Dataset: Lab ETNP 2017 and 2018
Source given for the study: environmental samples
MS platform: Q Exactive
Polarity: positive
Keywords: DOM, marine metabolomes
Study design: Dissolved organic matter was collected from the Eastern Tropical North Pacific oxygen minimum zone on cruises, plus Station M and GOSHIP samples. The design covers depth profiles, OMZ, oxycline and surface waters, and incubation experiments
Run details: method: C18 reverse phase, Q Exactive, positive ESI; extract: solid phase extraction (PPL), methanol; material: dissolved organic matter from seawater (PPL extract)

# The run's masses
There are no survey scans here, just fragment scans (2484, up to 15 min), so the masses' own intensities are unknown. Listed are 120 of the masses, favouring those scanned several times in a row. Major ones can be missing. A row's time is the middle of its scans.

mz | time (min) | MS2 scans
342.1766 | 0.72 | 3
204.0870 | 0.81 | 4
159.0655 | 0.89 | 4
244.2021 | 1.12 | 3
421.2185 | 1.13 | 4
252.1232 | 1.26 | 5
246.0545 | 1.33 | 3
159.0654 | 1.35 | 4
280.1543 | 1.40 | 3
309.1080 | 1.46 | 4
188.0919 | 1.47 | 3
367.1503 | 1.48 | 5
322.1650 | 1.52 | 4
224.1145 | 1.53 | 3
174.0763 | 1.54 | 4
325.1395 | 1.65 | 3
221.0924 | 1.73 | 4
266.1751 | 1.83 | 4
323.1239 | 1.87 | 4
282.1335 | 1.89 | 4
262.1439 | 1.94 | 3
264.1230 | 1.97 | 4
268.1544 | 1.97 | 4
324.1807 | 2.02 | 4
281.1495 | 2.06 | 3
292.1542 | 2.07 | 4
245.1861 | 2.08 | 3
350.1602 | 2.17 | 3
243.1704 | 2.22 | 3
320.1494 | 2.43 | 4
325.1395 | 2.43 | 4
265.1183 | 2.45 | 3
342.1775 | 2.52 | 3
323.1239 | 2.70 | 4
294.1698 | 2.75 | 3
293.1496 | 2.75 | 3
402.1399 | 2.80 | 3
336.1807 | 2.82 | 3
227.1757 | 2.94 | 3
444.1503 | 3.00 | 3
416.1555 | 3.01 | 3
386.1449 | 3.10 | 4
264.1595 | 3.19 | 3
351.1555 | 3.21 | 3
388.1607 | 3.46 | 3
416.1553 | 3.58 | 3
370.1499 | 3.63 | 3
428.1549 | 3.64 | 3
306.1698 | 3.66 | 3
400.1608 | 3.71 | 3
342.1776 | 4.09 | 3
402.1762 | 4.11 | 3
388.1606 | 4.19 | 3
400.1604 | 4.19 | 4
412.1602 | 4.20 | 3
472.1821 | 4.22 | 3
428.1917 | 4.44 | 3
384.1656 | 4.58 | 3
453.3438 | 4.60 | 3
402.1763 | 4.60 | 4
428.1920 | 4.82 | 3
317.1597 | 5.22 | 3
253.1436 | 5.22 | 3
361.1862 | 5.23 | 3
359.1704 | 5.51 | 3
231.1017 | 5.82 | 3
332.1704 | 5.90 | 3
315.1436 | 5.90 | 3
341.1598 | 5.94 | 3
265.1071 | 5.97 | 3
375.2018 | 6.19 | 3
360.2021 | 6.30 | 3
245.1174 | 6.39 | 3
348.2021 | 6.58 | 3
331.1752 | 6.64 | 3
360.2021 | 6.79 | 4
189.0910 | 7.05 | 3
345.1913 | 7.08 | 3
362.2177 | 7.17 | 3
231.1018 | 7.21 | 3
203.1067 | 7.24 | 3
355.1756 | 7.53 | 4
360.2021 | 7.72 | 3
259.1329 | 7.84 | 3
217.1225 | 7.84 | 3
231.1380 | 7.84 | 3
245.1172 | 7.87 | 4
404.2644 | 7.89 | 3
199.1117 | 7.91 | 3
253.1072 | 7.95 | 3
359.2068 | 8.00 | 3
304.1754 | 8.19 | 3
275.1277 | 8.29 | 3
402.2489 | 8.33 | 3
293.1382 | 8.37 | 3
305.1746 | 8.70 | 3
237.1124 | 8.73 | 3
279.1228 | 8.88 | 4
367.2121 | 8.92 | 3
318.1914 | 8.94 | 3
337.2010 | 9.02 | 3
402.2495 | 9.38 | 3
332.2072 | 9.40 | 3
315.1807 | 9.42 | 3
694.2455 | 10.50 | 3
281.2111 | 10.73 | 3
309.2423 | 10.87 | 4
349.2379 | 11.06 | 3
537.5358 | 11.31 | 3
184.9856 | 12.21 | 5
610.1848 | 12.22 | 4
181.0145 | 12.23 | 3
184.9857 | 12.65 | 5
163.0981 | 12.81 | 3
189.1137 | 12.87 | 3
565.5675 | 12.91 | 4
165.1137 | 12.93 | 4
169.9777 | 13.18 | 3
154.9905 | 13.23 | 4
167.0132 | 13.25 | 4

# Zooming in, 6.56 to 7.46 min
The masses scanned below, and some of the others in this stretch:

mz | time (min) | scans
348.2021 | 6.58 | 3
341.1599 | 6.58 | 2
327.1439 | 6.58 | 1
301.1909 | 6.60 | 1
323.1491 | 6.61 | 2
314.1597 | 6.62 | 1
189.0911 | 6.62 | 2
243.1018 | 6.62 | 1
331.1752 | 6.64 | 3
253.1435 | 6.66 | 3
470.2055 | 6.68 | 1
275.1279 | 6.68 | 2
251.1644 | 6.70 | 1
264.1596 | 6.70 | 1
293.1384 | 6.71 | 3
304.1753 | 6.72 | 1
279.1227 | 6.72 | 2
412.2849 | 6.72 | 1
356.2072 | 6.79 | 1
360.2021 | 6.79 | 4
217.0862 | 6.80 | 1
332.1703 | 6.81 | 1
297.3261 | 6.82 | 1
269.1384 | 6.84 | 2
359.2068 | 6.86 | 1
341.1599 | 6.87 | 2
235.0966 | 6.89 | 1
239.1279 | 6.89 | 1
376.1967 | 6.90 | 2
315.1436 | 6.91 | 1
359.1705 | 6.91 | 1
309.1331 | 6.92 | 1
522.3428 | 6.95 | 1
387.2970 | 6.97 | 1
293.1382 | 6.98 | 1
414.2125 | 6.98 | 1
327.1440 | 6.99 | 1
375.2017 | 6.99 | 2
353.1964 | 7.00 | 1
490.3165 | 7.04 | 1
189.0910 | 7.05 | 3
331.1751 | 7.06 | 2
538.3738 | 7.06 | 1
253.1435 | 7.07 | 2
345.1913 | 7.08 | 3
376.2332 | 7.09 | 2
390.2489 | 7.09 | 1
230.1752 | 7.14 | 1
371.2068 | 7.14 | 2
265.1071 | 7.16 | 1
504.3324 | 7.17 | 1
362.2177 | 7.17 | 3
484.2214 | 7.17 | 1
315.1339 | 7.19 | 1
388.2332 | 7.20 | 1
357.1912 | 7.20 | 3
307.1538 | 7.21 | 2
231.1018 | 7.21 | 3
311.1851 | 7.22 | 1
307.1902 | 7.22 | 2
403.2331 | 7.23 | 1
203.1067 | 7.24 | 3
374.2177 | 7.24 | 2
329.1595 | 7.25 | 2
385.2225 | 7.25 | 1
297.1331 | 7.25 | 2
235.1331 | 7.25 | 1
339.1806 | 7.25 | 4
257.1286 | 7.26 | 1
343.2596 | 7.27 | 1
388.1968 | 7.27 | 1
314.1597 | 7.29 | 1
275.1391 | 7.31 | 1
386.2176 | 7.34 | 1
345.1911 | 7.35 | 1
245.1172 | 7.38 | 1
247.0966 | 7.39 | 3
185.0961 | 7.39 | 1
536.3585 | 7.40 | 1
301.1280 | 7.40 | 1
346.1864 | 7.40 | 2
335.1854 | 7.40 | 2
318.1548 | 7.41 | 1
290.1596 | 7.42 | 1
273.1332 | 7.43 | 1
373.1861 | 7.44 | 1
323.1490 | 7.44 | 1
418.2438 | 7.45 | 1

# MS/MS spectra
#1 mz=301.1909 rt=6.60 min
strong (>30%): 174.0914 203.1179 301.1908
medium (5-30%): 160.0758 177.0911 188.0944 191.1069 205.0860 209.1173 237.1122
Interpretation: Ion formula C18H25N2O2+; adduct and structure open.
Peaks: 160.0758 = C10H10NO+; 174.0914 = C11H12NO+; 177.0911 = C11H13O2+; 191.1069 = C12H15O2+; 203.1179 = C12H15N2O+ (C6H10O lost); 301.1908 = C18H25N2O2+ precursor

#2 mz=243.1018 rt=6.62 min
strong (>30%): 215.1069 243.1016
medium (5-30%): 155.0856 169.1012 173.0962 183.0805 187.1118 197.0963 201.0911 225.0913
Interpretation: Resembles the [M+H-H2O]+ spectrum of Psilostachyin B (C=C1C(=O)OC2C1CCC(C)=C1CCC(=O)OC12C, m/z 245.1172); the precursor differs by -H2. That gives C15H15O3+. The scaffold is a hypothesis.
Peaks: 155.0856 = C12H11+ (C3H4O3 lost); 169.1012 = C13H13+ (C2H2O3 lost); 173.0962 = C12H13O+ (C3H2O2 lost); 183.0805 = C13H11O+ (C2H4O2 lost); 187.1118 = C13H15O+ (C2O2 lost); 197.0963 = C14H13O+ (CH2O2 lost); 201.0911 = C13H13O2+ (C2H2O lost); 215.1069 = C14H15O2+ (CO lost); 225.0913 = C15H13O2+ (H2O lost); 243.1016 = C15H15O3+ precursor

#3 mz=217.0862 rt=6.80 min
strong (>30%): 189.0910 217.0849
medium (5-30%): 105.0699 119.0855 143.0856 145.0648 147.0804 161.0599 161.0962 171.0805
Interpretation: Ion formula C13H13O3+; adduct and structure open.
Peaks: 105.0699 = C8H9+; 119.0855 = C9H11+ (C4H2O3 lost); 143.0856 = C11H11+ (C2H2O3 lost); 145.0648 = C10H9O+ (C3H4O2 lost); 147.0804 = C10H11O+ (C3H2O2 lost); 161.0599 = C10H9O2+ (C3H4O lost); 161.0962 = C11H13O+ (C2O2 lost); 171.0805 = C12H11O+ (CH2O2 lost); 189.0910 = C12H13O2+ (CO lost); 217.0849 = C13H13O3+ precursor

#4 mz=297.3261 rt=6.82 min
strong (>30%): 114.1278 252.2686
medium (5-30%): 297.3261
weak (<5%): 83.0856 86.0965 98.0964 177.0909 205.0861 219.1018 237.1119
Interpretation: Ion C19H41N2+, likely [M+H]+ of C19H40N2; structure open. Likely class: Organonitrogen compounds.
Peaks: 86.0965 = C5H12N+; 114.1278 = C7H16N+; 252.2686 = C17H34N+ (C2H7N lost); 297.3261 = C19H41N2+ precursor
Ranked candidates for C19H40N2 [M+H]+: CN(C)CCCCCNC1CCCCCCCCCCC1 (in silico) (0.13); not listed (0.87)

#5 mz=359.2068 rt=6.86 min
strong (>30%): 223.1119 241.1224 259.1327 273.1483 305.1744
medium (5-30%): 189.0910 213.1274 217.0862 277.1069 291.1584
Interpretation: Ion formula probably C18H31O7+.
Peaks: 189.0910 = C12H13O2+; 213.1274 = C15H17O+; 241.1224 = C16H17O2+; 259.1327 = C16H19O3+; 273.1483 = C17H21O3+; 291.1584 = C17H23O4+; 305.1744 = C18H25O4+ (3 H2O lost)

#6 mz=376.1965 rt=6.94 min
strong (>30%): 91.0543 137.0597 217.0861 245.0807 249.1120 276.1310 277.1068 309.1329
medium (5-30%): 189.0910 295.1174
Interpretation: Ion C17H30NO8+, likely [M+NH4]+ of C17H26O8; structure open. Likely class: Carboxylic acids and derivatives.
Peaks: 91.0543 = C7H7+; 137.0597 = C8H9O2+; 189.0910 = C12H13O2+; 245.0807 = C14H13O4+; 249.1120 = C14H17O4+; 277.1068 = C15H17O5+; 295.1174 = C15H19O6+; 309.1329 = C16H21O6+

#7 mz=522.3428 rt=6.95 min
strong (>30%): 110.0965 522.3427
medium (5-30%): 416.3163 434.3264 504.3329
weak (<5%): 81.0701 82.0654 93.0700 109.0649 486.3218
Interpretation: Ion formula C29H48NO7+; adduct and structure open.
Peaks: 81.0701 = C6H9+; 93.0700 = C7H9+; 109.0649 = C7H9O+; 110.0965 = C7H12N+; 416.3163 = C26H42NO3+; 434.3264 = C26H44NO4+ (C3H4O3 lost); 486.3218 = C29H44NO5+ (2 H2O lost); 504.3329 = C29H46NO6+ (H2O lost); 522.3427 = C29H48NO7+ precursor

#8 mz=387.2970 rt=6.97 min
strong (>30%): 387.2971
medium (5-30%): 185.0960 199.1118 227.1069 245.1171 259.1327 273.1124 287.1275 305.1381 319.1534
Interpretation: Not annotated.

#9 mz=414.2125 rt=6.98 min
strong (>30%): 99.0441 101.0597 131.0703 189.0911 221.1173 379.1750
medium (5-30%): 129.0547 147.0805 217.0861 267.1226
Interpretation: Ion C20H32NO8+, likely [M+NH4]+ of C20H28O8; structure open.
Peaks: 99.0441 = C5H7O2+; 101.0597 = C5H9O2+; 129.0547 = C6H9O3+; 131.0703 = C6H11O3+; 147.0805 = C10H11O+; 189.0911 = C12H13O2+; 217.0861 = C13H13O3+; 221.1173 = C13H17O3+; 267.1226 = C14H19O5+; 379.1750 = C20H27O7+ (H2O + NH3 lost)

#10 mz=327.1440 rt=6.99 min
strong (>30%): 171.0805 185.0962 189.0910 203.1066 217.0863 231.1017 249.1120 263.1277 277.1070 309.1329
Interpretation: Ion formula C16H23O7+; adduct and structure open.
Peaks: 171.0805 = C12H11O+; 185.0962 = C13H13O+; 189.0910 = C12H13O2+; 203.1066 = C13H15O2+; 217.0863 = C13H13O3+; 231.1017 = C14H15O3+; 249.1120 = C14H17O4+ (C2H6O3 lost); 263.1277 = C15H19O4+ (CH2O2 + H2O lost); 277.1070 = C15H17O5+; 309.1329 = C16H21O6+ (H2O lost)

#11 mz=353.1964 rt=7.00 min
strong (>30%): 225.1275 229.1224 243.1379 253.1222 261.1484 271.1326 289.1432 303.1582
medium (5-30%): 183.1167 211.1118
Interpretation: Ion C19H29O6+, likely [M+H]+ of C19H28O6; structure open.
Peaks: 183.1167 = C14H15+; 225.1275 = C16H17O+; 243.1379 = C16H19O2+; 253.1222 = C17H17O2+; 261.1484 = C16H21O3+ (C3H8O3 lost); 271.1326 = C17H19O3+; 289.1432 = C17H21O4+; 303.1582 = C18H23O4+

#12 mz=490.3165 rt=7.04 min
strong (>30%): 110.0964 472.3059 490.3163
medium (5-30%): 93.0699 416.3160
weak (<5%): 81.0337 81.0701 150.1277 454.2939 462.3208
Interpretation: Ion formula C28H44NO6+; adduct and structure open.
Peaks: 93.0699 = C7H9+; 110.0964 = C7H12N+; 416.3160 = C26H42NO3+ (C2H2O3 lost); 472.3059 = C28H42NO5+ (H2O lost); 490.3163 = C28H44NO6+ precursor

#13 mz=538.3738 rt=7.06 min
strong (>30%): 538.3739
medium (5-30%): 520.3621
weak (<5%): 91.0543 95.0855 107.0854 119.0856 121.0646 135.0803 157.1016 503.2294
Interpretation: Ion formula probably C30H52NO7+.
Peaks: 91.0543 = C7H7+; 95.0855 = C7H11+; 107.0854 = C8H11+; 119.0856 = C9H11+; 121.0646 = C8H9O+; 135.0803 = C9H11O+; 157.1016 = C12H13+; 520.3621 = C30H50NO6+ (H2O lost); 538.3739 = C30H52NO7+ precursor

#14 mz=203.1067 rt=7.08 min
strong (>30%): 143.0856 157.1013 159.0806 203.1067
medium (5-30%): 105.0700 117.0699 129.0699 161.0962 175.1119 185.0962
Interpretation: Ion formula C13H15O2+; adduct and structure open.
Peaks: 105.0700 = C8H9+ (C5H6O2 lost); 117.0699 = C9H9+ (C4H6O2 lost); 129.0699 = C10H9+ (C3H6O2 lost); 143.0856 = C11H11+ (C2H4O2 lost); 157.1013 = C12H13+ (CH2O2 lost); 159.0806 = C11H11O+ (C2H4O lost); 161.0962 = C11H13O+ (C2H2O lost); 175.1119 = C12H15O+ (CO lost); 185.0962 = C13H13O+ (H2O lost); 203.1067 = C13H15O2+ precursor

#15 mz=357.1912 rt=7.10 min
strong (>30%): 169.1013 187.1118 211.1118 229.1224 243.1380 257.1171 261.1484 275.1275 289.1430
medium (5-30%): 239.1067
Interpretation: Ion C18H29O7+, likely [M+H]+ of C18H28O7; structure open.
Peaks: 169.1013 = C13H13+; 187.1118 = C13H15O+; 211.1118 = C15H15O+; 229.1224 = C15H17O2+; 239.1067 = C16H15O2+; 243.1380 = C16H19O2+; 257.1171 = C16H17O3+; 261.1484 = C16H21O3+; 275.1275 = C16H19O4+; 289.1430 = C17H21O4+

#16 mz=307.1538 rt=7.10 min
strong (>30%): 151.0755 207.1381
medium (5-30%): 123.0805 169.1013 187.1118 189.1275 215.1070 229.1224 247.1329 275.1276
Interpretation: Ion formula probably C15H24NaO5+.
Peaks: 123.0805 = C8H11O+; 151.0755 = C9H11O2+; 169.1013 = C13H13+; 187.1118 = C13H15O+; 189.1275 = C13H17O+; 207.1381 = C13H19O2+; 215.1070 = C14H15O2+; 229.1224 = C15H17O2+; 247.1329 = C15H19O3+

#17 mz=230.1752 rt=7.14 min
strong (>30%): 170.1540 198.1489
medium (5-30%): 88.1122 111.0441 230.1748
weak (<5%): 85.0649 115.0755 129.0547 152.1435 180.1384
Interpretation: Ion C12H24NO3+, likely [M+H]+ of C12H23NO3; structure open. Likely class: Fatty Acyls.
Peaks: 88.1122 = C5H14N+; 111.0441 = C6H7O2+; 170.1540 = C10H20NO+ (C2H4O2 lost); 198.1489 = C11H20NO2+ (CH4O lost); 230.1748 = C12H24NO3+ precursor

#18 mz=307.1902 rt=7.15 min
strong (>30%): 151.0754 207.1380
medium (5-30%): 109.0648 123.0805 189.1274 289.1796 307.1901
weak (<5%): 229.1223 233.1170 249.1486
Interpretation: Ion formula C18H27O4+; adduct and structure open.
Peaks: 109.0648 = C7H9O+; 123.0805 = C8H11O+; 151.0754 = C9H11O2+; 189.1274 = C13H17O+; 207.1380 = C13H19O2+; 229.1223 = C15H17O2+; 233.1170 = C14H17O3+ (C4H10O lost); 249.1486 = C15H21O3+ (C3H6O lost); 289.1796 = C18H25O3+ (H2O lost); 307.1901 = C18H27O4+ precursor

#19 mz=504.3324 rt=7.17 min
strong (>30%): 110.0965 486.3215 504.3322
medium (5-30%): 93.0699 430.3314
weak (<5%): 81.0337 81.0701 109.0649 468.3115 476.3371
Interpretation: Ion formula C29H46NO6+; adduct and structure open.
Peaks: 93.0699 = C7H9+; 110.0965 = C7H12N+; 430.3314 = C27H44NO3+ (C2H2O3 lost); 486.3215 = C29H44NO5+ (H2O lost); 504.3322 = C29H46NO6+ precursor

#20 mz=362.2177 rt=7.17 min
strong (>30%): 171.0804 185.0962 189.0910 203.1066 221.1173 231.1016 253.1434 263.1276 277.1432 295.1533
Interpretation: Ion C17H32NO7+, likely [M+NH4]+ of C17H28O7; structure open.
Peaks: 171.0804 = C12H11O+; 185.0962 = C13H13O+; 189.0910 = C12H13O2+; 231.1016 = C14H15O3+; 253.1434 = C14H21O4+; 263.1276 = C15H19O4+; 277.1432 = C16H21O4+; 295.1533 = C16H23O5+

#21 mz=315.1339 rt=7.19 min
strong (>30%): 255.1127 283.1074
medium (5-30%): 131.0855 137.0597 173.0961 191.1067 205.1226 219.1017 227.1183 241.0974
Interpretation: Ion C17H19N2O4+, likely [M+H]+ of C17H18N2O4; structure open.
Peaks: 131.0855 = C10H11+; 137.0597 = C8H9O2+; 173.0961 = C12H13O+; 191.1067 = C12H15O2+; 205.1226 = C13H17O2+; 219.1017 = C13H15O3+ (C4H4N2O lost); 227.1183 = C14H15N2O+ (C3H4O3 lost); 241.0974 = C14H13N2O2+ (C3H6O2 lost); 255.1127 = C15H15N2O2+ (C2H4O2 lost); 283.1074 = C16H15N2O3+ (CH4O lost)
Ranked candidates for C17H18N2O4 [M+H]+: DMCM, CCc1c(C(=O)OC)ncc2[nH]c3cc(OC)c(OC)cc3c12 (0.32); not listed (0.68)

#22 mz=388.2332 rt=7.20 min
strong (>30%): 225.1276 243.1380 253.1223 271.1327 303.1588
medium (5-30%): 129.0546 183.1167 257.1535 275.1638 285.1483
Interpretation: Ion C19H34NO7+, likely [M+NH4]+ of C19H30O7; structure open.
Peaks: 129.0546 = C6H9O3+; 183.1167 = C14H15+; 225.1276 = C16H17O+; 243.1380 = C16H19O2+; 257.1535 = C17H21O2+; 271.1327 = C17H19O3+; 275.1638 = C17H23O3+; 285.1483 = C18H21O3+; 303.1588 = C18H23O4+

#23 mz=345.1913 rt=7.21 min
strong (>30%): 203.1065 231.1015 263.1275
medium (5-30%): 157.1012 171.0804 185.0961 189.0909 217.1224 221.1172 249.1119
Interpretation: Ion C17H29O7+, likely [M+H]+ of C17H28O7; structure open.
Peaks: 157.1012 = C12H13+; 171.0804 = C12H11O+; 185.0961 = C13H13O+; 189.0909 = C12H13O2+; 217.1224 = C14H17O2+; 231.1015 = C14H15O3+; 249.1119 = C14H17O4+; 263.1275 = C15H19O4+

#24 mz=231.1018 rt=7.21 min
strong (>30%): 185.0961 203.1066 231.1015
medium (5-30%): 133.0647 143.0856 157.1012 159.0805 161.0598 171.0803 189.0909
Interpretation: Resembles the [M+H-H2O]+ spectrum of Psilostachyin B (C=C1C(=O)OC2C1CCC(C)=C1CCC(=O)OC12C, m/z 245.1172); the precursor differs by -CH2. That gives C14H15O3+. The scaffold is a hypothesis.
Peaks: 133.0647 = C9H9O+ (C5H6O2 lost); 143.0856 = C11H11+ (C3H4O3 lost); 157.1012 = C12H13+ (C2H2O3 lost); 159.0805 = C11H11O+ (C3H4O2 lost); 161.0598 = C10H9O2+ (C4H6O lost); 171.0803 = C12H11O+ (C2H4O2 lost); 185.0961 = C13H13O+ (CH2O2 lost); 189.0909 = C12H13O2+ (C2H2O lost); 203.1066 = C13H15O2+ (CO lost); 231.1015 = C14H15O3+ precursor

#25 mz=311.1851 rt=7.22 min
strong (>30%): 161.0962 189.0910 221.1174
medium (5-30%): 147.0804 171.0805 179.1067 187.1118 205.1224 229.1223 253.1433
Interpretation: Ion formula probably C17H27O5+.
Peaks: 147.0804 = C10H11O+; 161.0962 = C11H13O+; 171.0805 = C12H11O+; 179.1067 = C11H15O2+; 205.1224 = C13H17O2+; 221.1174 = C13H17O3+ (C4H10O2 lost); 229.1223 = C15H17O2+; 253.1433 = C14H21O4+ (C3H6O lost)

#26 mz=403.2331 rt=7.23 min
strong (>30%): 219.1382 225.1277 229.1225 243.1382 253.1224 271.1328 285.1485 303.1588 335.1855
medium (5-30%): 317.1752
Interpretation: Ion C20H35O8+, likely [M+H]+ of C20H34O8; structure open.
Peaks: 219.1382 = C14H19O2+; 271.1328 = C17H19O3+; 285.1485 = C18H21O3+; 303.1588 = C18H23O4+; 317.1752 = C19H25O4+; 335.1855 = C19H27O5+

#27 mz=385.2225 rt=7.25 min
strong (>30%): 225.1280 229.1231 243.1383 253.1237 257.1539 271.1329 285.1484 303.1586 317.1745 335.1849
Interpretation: Ion formula probably C20H33O7+.
Peaks: 257.1539 = C17H21O2+; 271.1329 = C17H19O3+; 285.1484 = C18H21O3+; 303.1586 = C18H23O4+; 317.1745 = C19H25O4+; 335.1849 = C19H27O5+

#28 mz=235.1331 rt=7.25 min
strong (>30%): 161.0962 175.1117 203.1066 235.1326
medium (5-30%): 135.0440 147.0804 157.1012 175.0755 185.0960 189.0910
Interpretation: Ion formula C14H19O3+; adduct and structure open.
Peaks: 135.0440 = C8H7O2+; 147.0804 = C10H11O+ (C4H8O2 lost); 157.1012 = C12H13+ (C2H6O3 lost); 161.0962 = C11H13O+ (C3H6O2 lost); 175.0755 = C11H11O2+ (C3H8O lost); 175.1117 = C12H15O+ (C2H4O2 lost); 185.0960 = C13H13O+; 189.0910 = C12H13O2+ (C2H6O lost); 203.1066 = C13H15O2+ (CH4O lost); 235.1326 = C14H19O3+ precursor

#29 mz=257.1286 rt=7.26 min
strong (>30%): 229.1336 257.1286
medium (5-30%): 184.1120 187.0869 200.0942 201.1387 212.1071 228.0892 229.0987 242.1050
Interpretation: Ion formula C15H17N2O2+; adduct and structure open.
Peaks: 184.1120 = C13H14N+ (C2H3NO2 lost); 187.0869 = C11H11N2O+ (C4H6O lost); 201.1387 = C13H17N2+ (C2O2 lost); 212.1071 = C14H14NO+ (CH3NO lost); 228.0892 = C13H12N2O2+•; 229.1336 = C14H17N2O+ (CO lost); 242.1050 = C14H14N2O2+•; 257.1286 = C15H17N2O2+ precursor

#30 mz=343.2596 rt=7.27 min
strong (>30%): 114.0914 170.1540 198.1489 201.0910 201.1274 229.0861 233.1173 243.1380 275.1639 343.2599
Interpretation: Ion formula probably C18H35N2O4+.
Peaks: 114.0914 = C6H12NO+; 170.1540 = C10H20NO+; 198.1489 = C11H20NO2+; 343.2599 = C18H35N2O4+ precursor

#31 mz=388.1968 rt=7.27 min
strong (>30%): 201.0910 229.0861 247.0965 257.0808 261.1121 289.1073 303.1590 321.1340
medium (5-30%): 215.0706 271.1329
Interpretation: Ion C18H30NO8+, likely [M+NH4]+ of C18H26O8; structure open.
Peaks: 201.0910 = C13H13O2+; 257.0808 = C15H13O4+; 261.1121 = C15H17O4+; 271.1329 = C17H19O3+; 289.1073 = C16H17O5+; 321.1340 = C17H21O6+

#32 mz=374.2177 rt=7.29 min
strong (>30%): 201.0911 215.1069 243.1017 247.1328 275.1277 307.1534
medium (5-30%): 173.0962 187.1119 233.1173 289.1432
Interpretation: Ion C18H32NO7+, likely [M+NH4]+ of C18H28O7; structure open.
Peaks: 173.0962 = C12H13O+; 187.1119 = C13H15O+; 201.0911 = C13H13O2+; 243.1017 = C15H15O3+; 247.1328 = C15H19O3+; 275.1277 = C16H19O4+; 289.1432 = C17H21O4+; 307.1534 = C17H23O5+

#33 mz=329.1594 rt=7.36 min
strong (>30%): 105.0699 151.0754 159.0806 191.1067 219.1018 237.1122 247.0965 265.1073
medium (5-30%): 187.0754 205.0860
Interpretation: Ion C16H25O7+, likely [M+H]+ of C16H24O7; structure open.
Peaks: 105.0699 = C8H9+; 151.0754 = C9H11O2+; 159.0806 = C11H11O+; 191.1067 = C12H15O2+; 219.1018 = C13H15O3+; 237.1122 = C13H17O4+ (C3H8O3 lost); 247.0965 = C14H15O4+; 265.1073 = C14H17O5+

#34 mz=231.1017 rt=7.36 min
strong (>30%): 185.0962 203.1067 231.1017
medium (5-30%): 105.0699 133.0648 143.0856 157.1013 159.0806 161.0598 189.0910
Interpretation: Level 3: related to the [M+H-H2O]+ ion of Psilostachyin B, C=C1C(=O)OC2C1CCC(C)=C1CCC(=O)OC12C, with -CH2 (-14.0157 Da). Ion formula C14H15O3+. The link is tentative.
Peaks: 105.0699 = C8H9+; 133.0648 = C9H9O+ (C5H6O2 lost); 143.0856 = C11H11+ (C3H4O3 lost); 157.1013 = C12H13+ (C2H2O3 lost); 159.0806 = C11H11O+ (C3H4O2 lost); 161.0598 = C10H9O2+ (C4H6O lost); 185.0962 = C13H13O+ (CH2O2 lost); 189.0910 = C12H13O2+ (C2H2O lost); 203.1067 = C13H15O2+ (CO lost); 231.1017 = C14H15O3+ precursor

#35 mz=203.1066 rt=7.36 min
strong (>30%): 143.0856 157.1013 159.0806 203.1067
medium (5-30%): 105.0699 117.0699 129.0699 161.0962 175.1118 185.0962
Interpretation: Ion formula C13H15O2+; adduct and structure open.
Peaks: 105.0699 = C8H9+ (C5H6O2 lost); 117.0699 = C9H9+ (C4H6O2 lost); 129.0699 = C10H9+ (C3H6O2 lost); 143.0856 = C11H11+ (C2H4O2 lost); 157.1013 = C12H13+ (CH2O2 lost); 159.0806 = C11H11O+ (C2H4O lost); 161.0962 = C11H13O+ (C2H2O lost); 175.1118 = C12H15O+ (CO lost); 185.0962 = C13H13O+ (H2O lost); 203.1067 = C13H15O2+ precursor

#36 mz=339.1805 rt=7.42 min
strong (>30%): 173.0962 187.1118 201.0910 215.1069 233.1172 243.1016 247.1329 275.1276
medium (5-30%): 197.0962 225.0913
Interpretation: Ion C18H27O6+, likely [M+H]+ of C18H26O6; structure open.
Peaks: 173.0962 = C12H13O+; 187.1118 = C13H15O+; 225.0913 = C15H13O2+; 233.1172 = C14H17O3+; 243.1016 = C15H15O3+; 247.1329 = C15H19O3+ (C3H8O3 lost); 275.1276 = C16H19O4+

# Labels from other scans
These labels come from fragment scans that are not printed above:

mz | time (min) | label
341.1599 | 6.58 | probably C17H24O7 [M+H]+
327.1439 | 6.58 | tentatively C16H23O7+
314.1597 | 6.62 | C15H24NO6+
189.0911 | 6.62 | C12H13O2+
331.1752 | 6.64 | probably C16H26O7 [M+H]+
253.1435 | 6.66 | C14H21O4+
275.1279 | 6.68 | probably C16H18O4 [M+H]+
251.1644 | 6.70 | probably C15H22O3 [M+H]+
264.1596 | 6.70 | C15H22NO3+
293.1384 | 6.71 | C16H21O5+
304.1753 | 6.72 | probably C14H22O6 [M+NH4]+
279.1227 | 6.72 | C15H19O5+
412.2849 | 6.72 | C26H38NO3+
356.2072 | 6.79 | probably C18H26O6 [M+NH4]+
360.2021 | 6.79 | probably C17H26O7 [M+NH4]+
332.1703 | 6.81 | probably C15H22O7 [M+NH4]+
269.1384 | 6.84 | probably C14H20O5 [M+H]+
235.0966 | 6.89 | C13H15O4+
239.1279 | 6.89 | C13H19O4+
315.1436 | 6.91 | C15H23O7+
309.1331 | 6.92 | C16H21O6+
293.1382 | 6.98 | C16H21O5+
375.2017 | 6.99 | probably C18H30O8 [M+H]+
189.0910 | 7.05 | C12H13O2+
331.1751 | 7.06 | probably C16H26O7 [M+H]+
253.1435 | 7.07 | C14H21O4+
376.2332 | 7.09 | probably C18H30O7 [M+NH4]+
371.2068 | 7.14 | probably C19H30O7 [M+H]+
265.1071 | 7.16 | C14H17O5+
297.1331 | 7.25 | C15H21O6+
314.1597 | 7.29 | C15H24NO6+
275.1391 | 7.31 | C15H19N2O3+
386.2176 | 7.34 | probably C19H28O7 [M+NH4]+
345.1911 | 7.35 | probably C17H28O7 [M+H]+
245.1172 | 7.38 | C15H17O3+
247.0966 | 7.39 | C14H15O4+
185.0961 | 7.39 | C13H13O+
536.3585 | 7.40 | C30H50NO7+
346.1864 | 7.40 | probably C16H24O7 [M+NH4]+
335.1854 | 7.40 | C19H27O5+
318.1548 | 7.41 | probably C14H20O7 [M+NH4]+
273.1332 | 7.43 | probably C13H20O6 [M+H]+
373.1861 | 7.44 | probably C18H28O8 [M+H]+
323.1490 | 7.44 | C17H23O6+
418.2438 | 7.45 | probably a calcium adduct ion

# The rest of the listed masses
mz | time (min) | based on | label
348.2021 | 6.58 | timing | probably [M+NH4]+ of the molecule that gives 331.1752 (C16H26O7)
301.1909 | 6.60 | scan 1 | C18H25N2O2+
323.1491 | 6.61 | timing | probably [M+H-H2O]+ of the molecule that gives 341.1599 (C17H24O7)
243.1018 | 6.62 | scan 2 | C15H15O3+
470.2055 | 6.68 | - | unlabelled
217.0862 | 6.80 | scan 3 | C13H13O3+
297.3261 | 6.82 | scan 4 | probably C19H40N2 [M+H]+
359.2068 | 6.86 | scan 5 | tentatively C18H31O7+
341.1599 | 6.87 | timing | probably [M+H-H2O]+ of the molecule that gives 376.1967 (C17H26O8)
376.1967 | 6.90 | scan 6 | probably C17H26O8 [M+NH4]+
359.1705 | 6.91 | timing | probably [M+H]+ of the molecule that gives 376.1967 (C17H26O8)
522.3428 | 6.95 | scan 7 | C29H48NO7+
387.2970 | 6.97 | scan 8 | unlabelled
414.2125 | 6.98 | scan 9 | probably C20H28O8 [M+NH4]+
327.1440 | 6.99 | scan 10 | C16H23O7+
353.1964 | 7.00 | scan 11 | probably C19H28O6 [M+H]+
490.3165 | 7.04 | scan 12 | C28H44NO6+
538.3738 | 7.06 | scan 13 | tentatively C30H52NO7+
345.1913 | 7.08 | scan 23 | probably C17H28O7 [M+H]+
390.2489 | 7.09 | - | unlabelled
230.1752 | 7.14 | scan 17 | probably C12H23NO3 [M+H]+
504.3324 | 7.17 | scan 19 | C29H46NO6+
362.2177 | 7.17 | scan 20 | probably C17H28O7 [M+NH4]+
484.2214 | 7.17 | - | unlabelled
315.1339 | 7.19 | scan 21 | probably C17H18N2O4 [M+H]+
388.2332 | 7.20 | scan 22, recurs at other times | probably C19H30O7 [M+NH4]+ (perhaps background, or a peak's tail)
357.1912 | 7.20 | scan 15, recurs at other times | probably C18H28O7 [M+H]+ (perhaps background, or a peak's tail)
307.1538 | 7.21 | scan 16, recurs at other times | tentatively C15H24NaO5+ (perhaps background, or a peak's tail)
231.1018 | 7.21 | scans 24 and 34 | C14H15O3+
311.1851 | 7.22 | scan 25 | tentatively C17H27O5+
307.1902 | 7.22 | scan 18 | C18H27O4+
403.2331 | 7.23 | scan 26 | probably C20H34O8 [M+H]+
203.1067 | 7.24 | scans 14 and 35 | C13H15O2+
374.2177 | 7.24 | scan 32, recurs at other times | probably C18H28O7 [M+NH4]+ (perhaps background, or a peak's tail)
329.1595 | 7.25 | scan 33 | probably C16H24O7 [M+H]+
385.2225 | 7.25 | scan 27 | tentatively C20H33O7+
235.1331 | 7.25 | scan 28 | C14H19O3+
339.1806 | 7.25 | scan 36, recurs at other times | probably C18H26O6 [M+H]+ (perhaps background, or a peak's tail)
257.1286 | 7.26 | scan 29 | C15H17N2O2+
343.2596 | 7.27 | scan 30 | tentatively C18H35N2O4+
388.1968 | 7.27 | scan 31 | probably C18H26O8 [M+NH4]+
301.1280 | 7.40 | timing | probably [M+H]+ of the molecule that gives 318.1548 (C14H20O7)
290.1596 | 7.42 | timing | probably [M+NH4]+ of the molecule that gives 273.1332 (C13H20O6)

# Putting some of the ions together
- At 6.58 min, 2 masses probably come from one molecule, C17H24O7: 341.1599 [M+H]+ and 323.1491 [M+H-H2O]+.
- At 6.64 min, 2 masses probably come from one molecule, C16H26O7: 331.1752 [M+H]+ and 348.2021 [M+NH4]+.
- At 6.90 min, 3 masses probably come from one molecule, C17H26O8: 376.1967 [M+NH4]+, 359.1705 [M+H]+ and 341.1599 [M+H-H2O]+.
- At 7.41 min, 2 masses probably come from one molecule, C14H20O7: 318.1548 [M+NH4]+ and 301.1280 [M+H]+.
- At 7.43 min, 2 masses probably come from one molecule, C13H20O6: 273.1332 [M+H]+ and 290.1596 [M+NH4]+.